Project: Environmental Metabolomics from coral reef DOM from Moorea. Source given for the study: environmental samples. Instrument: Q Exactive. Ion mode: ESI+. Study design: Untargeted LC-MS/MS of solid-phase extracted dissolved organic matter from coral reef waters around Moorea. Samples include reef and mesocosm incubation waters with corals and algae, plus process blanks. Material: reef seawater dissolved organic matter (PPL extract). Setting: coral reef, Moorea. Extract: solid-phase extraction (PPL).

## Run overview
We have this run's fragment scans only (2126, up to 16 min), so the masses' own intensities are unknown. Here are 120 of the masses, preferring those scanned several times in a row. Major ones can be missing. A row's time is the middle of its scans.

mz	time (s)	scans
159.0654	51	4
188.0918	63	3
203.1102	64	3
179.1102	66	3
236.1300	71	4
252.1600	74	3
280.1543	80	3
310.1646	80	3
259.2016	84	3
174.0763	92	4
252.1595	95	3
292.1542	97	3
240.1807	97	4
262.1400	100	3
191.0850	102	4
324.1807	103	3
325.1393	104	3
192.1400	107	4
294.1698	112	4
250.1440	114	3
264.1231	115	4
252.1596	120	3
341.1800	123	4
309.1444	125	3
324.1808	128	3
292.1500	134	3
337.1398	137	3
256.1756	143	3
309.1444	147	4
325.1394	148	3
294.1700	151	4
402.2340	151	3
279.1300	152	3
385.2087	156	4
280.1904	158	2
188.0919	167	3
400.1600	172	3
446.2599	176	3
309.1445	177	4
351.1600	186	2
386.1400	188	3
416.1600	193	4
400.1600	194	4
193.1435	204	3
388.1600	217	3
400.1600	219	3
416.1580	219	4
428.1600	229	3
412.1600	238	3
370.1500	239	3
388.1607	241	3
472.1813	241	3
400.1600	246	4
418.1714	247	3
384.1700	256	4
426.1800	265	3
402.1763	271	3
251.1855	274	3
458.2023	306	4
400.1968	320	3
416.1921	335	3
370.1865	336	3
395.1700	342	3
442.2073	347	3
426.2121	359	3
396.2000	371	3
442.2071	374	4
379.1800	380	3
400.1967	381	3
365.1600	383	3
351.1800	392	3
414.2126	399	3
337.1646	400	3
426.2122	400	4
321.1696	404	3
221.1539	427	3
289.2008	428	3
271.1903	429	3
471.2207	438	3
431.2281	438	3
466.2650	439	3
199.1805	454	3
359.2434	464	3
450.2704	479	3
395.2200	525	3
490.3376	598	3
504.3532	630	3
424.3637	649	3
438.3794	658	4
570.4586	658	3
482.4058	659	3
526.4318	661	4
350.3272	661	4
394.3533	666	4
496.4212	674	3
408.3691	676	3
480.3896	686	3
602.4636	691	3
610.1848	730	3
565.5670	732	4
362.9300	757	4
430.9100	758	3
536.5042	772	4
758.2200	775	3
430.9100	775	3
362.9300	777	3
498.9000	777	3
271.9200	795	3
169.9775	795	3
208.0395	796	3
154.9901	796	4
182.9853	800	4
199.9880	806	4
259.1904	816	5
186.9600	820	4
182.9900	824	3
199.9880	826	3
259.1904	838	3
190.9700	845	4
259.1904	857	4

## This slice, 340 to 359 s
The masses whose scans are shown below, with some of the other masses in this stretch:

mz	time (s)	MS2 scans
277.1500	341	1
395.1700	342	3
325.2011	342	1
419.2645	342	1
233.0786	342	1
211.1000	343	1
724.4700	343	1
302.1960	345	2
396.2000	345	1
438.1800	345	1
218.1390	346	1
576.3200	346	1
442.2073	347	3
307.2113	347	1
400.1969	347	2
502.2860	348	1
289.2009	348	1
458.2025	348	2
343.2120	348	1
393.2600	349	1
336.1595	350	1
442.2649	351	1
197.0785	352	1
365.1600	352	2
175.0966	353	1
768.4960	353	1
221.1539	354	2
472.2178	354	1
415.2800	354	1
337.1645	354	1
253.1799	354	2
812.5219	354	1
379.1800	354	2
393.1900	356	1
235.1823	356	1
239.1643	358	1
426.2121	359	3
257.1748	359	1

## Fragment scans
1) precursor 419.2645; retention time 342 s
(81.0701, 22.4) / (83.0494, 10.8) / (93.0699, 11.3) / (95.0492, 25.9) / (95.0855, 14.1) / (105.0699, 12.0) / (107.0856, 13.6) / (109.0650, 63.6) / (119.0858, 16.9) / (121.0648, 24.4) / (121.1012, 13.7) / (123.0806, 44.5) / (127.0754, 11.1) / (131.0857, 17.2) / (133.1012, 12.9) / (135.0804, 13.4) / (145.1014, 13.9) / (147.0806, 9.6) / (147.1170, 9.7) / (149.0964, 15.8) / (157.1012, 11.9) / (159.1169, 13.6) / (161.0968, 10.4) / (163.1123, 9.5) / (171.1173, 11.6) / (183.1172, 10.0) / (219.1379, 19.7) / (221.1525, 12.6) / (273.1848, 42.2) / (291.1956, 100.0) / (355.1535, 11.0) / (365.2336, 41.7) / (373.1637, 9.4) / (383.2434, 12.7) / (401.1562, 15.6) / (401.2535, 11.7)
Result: Fragments: 365.2336 C21H33O5+, 291.1956 C18H27O3+, 273.1848 C18H25O2+, 123.0806 C8H11O+, 109.0650 C7H9O+, 95.0492 C6H7O+. C21H39O8+; most likely C21H38O8 as [M+H]+. No structure assigned. (p = 0.96)

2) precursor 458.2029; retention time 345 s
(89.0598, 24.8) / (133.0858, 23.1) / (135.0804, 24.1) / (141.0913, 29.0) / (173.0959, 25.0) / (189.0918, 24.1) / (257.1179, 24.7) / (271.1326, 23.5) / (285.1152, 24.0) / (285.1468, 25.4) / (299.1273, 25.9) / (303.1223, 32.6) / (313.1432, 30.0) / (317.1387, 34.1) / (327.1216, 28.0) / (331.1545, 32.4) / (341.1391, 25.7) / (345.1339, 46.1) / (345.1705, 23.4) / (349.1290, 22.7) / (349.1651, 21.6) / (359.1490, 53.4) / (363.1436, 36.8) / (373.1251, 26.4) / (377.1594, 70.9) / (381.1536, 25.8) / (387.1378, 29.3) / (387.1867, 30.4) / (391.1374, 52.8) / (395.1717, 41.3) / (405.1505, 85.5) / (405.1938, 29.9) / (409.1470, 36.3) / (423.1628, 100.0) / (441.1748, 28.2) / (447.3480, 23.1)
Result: Fragment formulas: 377.1594 C20H25O7+, 359.1490 C20H23O6+, 345.1339 C19H21O6+. C21H32NO10+; most likely C21H28O10 as [M+NH4]+. No structure assigned. (p = 0.96)

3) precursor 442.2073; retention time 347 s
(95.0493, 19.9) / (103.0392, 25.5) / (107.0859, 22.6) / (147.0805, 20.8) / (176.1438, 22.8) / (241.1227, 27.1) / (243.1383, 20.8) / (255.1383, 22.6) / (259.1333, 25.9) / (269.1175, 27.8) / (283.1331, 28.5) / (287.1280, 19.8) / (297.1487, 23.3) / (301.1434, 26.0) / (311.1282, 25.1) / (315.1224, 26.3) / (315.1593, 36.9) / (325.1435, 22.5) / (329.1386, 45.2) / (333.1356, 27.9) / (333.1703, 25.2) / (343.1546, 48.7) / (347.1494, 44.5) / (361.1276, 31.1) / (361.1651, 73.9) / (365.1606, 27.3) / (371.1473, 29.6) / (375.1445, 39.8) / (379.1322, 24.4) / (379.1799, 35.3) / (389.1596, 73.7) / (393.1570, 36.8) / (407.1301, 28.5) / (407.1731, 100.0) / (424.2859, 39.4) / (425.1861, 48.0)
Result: Assigned product ions: 389.1596 C21H25O7+, 375.1445 C20H23O7+, 361.1651 C20H25O6+, 347.1494 C19H23O6+, 343.1546 C20H23O5+, 329.1386 C19H21O5+. Ion formula C21H32NO9+; adduct and structure open. (p = 1.00)

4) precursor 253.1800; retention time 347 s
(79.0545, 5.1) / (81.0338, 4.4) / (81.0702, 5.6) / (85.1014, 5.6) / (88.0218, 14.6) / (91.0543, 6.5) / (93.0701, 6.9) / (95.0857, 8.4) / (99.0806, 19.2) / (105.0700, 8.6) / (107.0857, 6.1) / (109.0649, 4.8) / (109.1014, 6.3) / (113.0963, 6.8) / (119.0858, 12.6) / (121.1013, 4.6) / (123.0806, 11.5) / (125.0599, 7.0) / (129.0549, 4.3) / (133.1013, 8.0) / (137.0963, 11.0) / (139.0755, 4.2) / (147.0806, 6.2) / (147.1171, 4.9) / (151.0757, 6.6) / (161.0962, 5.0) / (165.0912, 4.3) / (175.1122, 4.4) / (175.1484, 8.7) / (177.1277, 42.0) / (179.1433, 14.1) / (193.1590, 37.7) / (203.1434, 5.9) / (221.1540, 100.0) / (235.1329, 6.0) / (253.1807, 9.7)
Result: Losses from the precursor: CH4O to 221.1540, C2H4O2 to 193.1590. Peaks explained: 221.1540 C14H21O2+, 177.1277 C12H17O+. C15H25O3+; most likely C15H24O3 as [M+H]+. No structure assigned. (p = 0.71)

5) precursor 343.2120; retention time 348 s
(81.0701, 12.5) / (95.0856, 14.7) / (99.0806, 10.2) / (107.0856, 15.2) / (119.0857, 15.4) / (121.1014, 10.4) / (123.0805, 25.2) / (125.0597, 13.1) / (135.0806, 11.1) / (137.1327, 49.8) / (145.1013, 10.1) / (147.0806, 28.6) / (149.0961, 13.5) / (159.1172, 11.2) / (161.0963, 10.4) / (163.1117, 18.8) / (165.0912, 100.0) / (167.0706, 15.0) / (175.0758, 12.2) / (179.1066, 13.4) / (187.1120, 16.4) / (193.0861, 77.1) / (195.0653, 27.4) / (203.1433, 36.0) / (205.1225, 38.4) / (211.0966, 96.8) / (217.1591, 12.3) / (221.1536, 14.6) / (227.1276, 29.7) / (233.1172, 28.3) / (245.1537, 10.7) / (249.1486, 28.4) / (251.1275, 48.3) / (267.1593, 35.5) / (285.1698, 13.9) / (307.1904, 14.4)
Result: Losses from the precursor: 2 H2O to 307.1904. Fragments: 211.0966 C11H15O4+, 165.0912 C10H13O2+. C18H31O6+; most likely C18H30O6 as [M+H]+. No structure assigned. (p = 0.80)

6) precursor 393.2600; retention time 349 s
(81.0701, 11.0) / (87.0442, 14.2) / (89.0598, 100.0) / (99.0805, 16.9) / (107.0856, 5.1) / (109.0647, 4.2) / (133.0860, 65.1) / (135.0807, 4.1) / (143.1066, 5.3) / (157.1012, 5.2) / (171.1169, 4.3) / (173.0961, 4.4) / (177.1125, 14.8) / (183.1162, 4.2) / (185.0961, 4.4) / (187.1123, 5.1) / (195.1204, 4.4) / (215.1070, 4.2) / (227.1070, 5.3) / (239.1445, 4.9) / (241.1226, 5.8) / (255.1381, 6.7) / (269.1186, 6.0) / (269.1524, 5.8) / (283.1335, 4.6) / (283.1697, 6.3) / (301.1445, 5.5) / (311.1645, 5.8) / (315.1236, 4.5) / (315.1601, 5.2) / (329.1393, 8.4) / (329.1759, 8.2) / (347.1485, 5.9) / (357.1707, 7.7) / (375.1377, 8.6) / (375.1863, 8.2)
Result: Small ions: 133.0860 C6H13O3+, 99.0805 C6H11O+, 89.0598 C4H9O2+, 87.0442 C4H7O2+, 81.0701 C6H9+. Formula candidates: C18H37N2O7+ 0.18.

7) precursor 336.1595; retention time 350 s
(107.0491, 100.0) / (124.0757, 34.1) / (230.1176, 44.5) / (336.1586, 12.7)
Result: Peaks explained: 230.1176 C14H16NO2+, 107.0491 C7H7O+. [M+H]+ of C21H21NO3; a weak lead is 2-[[bis[(2-hydroxyphenyl)methyl]amino]methyl]phenol, Oc1ccccc1CN(Cc1ccccc1O)Cc1ccccc1O or something close to it. (p = 0.51).
Structure candidates for C21H21NO3 [M+H]+, most likely first:
- 0.29 2-[[bis[(2-hydroxyphenyl)methyl]amino]methyl]phenol, Oc1ccccc1CN(Cc1ccccc1O)Cc1ccccc1O
- 0.71 other

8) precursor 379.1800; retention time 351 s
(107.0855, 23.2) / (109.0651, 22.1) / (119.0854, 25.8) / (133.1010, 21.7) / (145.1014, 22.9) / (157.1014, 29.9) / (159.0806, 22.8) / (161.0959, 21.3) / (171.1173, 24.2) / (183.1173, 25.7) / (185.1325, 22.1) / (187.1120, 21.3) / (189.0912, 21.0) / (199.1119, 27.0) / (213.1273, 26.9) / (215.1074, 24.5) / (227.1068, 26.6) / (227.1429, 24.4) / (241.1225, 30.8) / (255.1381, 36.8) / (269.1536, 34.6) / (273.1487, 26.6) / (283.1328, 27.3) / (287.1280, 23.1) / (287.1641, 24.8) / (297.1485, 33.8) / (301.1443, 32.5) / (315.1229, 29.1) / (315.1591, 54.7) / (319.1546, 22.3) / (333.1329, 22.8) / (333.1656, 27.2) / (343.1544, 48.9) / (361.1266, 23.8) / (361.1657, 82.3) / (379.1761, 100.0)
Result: Reads as calcium adduct ion (CaC16H34NO4Cl+). (p = 0.55)

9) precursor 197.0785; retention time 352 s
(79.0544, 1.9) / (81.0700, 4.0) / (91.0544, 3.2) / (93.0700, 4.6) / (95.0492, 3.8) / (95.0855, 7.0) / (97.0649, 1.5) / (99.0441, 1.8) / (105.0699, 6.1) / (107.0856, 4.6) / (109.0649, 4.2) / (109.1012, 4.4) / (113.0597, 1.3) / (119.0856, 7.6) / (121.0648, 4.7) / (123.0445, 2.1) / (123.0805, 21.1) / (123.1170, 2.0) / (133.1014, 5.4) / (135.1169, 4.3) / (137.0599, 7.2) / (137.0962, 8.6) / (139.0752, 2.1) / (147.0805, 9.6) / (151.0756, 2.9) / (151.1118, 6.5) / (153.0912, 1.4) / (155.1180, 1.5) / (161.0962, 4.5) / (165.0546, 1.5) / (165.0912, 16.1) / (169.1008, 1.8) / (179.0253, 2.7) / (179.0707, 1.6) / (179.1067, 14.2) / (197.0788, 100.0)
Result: Best ion formula, uncertain: C8H14NaO4+. A better scan would help confirm this.

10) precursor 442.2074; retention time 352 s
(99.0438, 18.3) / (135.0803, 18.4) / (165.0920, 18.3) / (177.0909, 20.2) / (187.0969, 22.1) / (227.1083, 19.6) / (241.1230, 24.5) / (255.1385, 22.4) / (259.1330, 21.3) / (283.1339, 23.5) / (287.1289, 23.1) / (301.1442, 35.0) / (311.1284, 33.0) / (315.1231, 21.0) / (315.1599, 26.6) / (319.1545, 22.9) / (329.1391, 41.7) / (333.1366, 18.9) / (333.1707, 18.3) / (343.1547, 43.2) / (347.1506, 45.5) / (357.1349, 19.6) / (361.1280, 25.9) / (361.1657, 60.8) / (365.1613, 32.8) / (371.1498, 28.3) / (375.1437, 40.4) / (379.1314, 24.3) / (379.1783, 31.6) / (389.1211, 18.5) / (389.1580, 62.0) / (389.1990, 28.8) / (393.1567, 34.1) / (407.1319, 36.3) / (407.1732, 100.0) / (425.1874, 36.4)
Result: Assigned ions: 361.1657 C20H25O6+, 343.1547 C20H23O5+, 329.1391 C19H21O5+. C21H32NO9+; most likely C21H28O9 as [M+NH4]+. No structure assigned. (p = 0.95)

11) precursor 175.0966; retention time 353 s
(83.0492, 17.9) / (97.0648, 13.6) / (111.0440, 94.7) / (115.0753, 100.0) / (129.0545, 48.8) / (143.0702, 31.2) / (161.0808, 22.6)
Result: Losses from the precursor: CH4O to 143.0702, C2H6O to 129.0545, C2H4O2 to 115.0753. Assigned ions: 115.0753 C6H11O2+, 111.0440 C6H7O2+. Likely Dimethyl adipate, COC(=O)CCCCC(=O)OC (C8H14O4, [M+H]+). (p = 0.75). Likely class: Fatty Acyls.
Structure candidates for C8H14O4 [M+H]+, most likely first:
- 0.75 Dimethyl adipate, COC(=O)CCCCC(=O)OC
- 0.25 other

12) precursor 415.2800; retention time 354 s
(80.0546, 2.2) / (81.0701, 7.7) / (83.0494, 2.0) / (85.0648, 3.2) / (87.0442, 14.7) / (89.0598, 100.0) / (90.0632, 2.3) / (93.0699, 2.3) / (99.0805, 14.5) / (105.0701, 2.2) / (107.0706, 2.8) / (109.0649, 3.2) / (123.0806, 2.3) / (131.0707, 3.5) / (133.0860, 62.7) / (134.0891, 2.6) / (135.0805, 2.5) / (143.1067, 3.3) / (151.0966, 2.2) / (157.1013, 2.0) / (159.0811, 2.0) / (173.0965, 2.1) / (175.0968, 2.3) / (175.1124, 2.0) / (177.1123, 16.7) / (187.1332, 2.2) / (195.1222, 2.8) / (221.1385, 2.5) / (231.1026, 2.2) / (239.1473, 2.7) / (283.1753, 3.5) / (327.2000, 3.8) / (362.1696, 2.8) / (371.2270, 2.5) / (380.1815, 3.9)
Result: Small ions: 133.0860 C6H13O3+, 99.0805 C6H11O+, 89.0598 C4H9O2+, 87.0442 C4H7O2+, 81.0701 C6H9+. Formula candidates: C21H39N2O6+ 0.40.

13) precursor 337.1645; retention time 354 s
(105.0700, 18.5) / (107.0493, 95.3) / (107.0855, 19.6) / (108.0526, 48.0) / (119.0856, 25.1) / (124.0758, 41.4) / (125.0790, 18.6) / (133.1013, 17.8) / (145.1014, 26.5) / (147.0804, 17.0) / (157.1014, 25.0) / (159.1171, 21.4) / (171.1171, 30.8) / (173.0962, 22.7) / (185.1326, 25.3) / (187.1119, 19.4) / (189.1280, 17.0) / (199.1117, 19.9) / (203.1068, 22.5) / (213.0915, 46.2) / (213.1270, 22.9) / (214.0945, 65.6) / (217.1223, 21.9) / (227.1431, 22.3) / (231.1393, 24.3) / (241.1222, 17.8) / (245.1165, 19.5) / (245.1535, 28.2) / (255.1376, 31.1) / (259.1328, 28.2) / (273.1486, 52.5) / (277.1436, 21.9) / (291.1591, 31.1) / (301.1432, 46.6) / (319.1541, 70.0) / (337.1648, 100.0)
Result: Losses from the precursor: H2O to 319.1541, 2 H2O to 301.1432, CH2O2 to 291.1591, CH2O2 + H2O to 273.1486. Fragment formulas: 319.1541 C18H23O5+, 273.1486 C17H21O3+, 107.0493 C7H7O+. C18H25O6+; most likely C18H24O6 as [M+H]+. No structure assigned. (p = 0.73).
Structure candidates for C18H24O6 [M+H]+, most likely first:
- 0.07 CC(O)C1OC(=O)CC2C3(C)CCCC4(C)C(=O)OC(C43)C3OC132 (in silico)
- 0.04 CC1C2OC(=O)C3C(=O)C(C)(O)OC2C2CCCCC2C1(C)C3=O
- 0.89 other

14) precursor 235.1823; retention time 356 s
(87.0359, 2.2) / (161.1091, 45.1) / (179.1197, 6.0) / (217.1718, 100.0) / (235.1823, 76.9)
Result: Losses from the precursor: H2O to 217.1718. C12H28O2P+; most likely C12H27O2P as [M+H]+. No structure assigned. (p = 0.82)

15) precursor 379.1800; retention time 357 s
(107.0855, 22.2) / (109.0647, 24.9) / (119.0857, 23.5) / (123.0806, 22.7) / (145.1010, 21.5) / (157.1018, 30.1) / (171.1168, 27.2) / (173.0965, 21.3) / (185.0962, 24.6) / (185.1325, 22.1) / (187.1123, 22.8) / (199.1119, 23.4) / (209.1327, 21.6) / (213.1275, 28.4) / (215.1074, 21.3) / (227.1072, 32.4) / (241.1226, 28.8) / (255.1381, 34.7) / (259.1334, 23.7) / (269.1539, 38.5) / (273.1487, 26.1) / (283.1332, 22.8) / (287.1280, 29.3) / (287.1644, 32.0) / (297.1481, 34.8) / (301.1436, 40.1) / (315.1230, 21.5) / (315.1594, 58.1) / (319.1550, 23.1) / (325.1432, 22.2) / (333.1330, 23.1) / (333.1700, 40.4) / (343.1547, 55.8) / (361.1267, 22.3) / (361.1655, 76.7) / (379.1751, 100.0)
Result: Reads as calcium adduct ion (CaC16H34NO4Cl+). (p = 0.55)

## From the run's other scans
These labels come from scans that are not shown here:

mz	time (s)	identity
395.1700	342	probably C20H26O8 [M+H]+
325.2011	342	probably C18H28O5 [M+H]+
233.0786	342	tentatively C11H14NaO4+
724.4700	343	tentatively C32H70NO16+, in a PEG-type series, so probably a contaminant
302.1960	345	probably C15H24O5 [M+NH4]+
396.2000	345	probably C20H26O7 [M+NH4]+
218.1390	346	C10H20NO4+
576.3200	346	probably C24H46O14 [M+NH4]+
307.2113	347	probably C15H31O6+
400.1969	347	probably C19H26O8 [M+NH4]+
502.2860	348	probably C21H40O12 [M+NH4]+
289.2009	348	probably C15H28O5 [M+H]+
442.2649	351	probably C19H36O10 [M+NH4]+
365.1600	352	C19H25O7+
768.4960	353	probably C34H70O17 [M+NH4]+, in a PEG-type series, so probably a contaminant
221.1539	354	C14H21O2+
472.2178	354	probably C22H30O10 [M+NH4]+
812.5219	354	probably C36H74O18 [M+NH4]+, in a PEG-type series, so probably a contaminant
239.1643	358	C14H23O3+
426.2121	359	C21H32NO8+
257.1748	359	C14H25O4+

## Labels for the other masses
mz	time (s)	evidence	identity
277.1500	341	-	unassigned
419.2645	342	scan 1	probably C21H38O8 [M+H]+
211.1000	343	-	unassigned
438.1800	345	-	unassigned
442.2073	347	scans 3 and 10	probably C21H28O9 [M+NH4]+
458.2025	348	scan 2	probably C21H28O10 [M+NH4]+
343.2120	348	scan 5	probably C18H30O6 [M+H]+
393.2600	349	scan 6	unassigned
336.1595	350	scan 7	tentatively 2-[[bis[(2-hydroxyphenyl)methyl]amino]methyl]phenol or an isomer, C21H21NO3 [M+H]+
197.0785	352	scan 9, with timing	probably [M+Na]+ of the molecule that gives 175.0966 (likely Dimethyl adipate), usually a lab contaminant
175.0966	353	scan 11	likely Dimethyl adipate, C8H14O4 [M+H]+, usually a lab contaminant
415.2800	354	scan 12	unassigned
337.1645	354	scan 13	probably C18H24O6 [M+H]+
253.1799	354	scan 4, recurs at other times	probably C15H24O3 [M+H]+ (perhaps background, or a peak's tail)
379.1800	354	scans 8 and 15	probably a calcium adduct ion
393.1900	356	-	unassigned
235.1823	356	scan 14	probably C12H27O2P [M+H]+

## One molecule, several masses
- At 353 s, 2 masses probably come from one molecule, likely Dimethyl adipate (C8H14O4), usually a lab contaminant: 175.0966 [M+H]+ and 197.0785 [M+Na]+.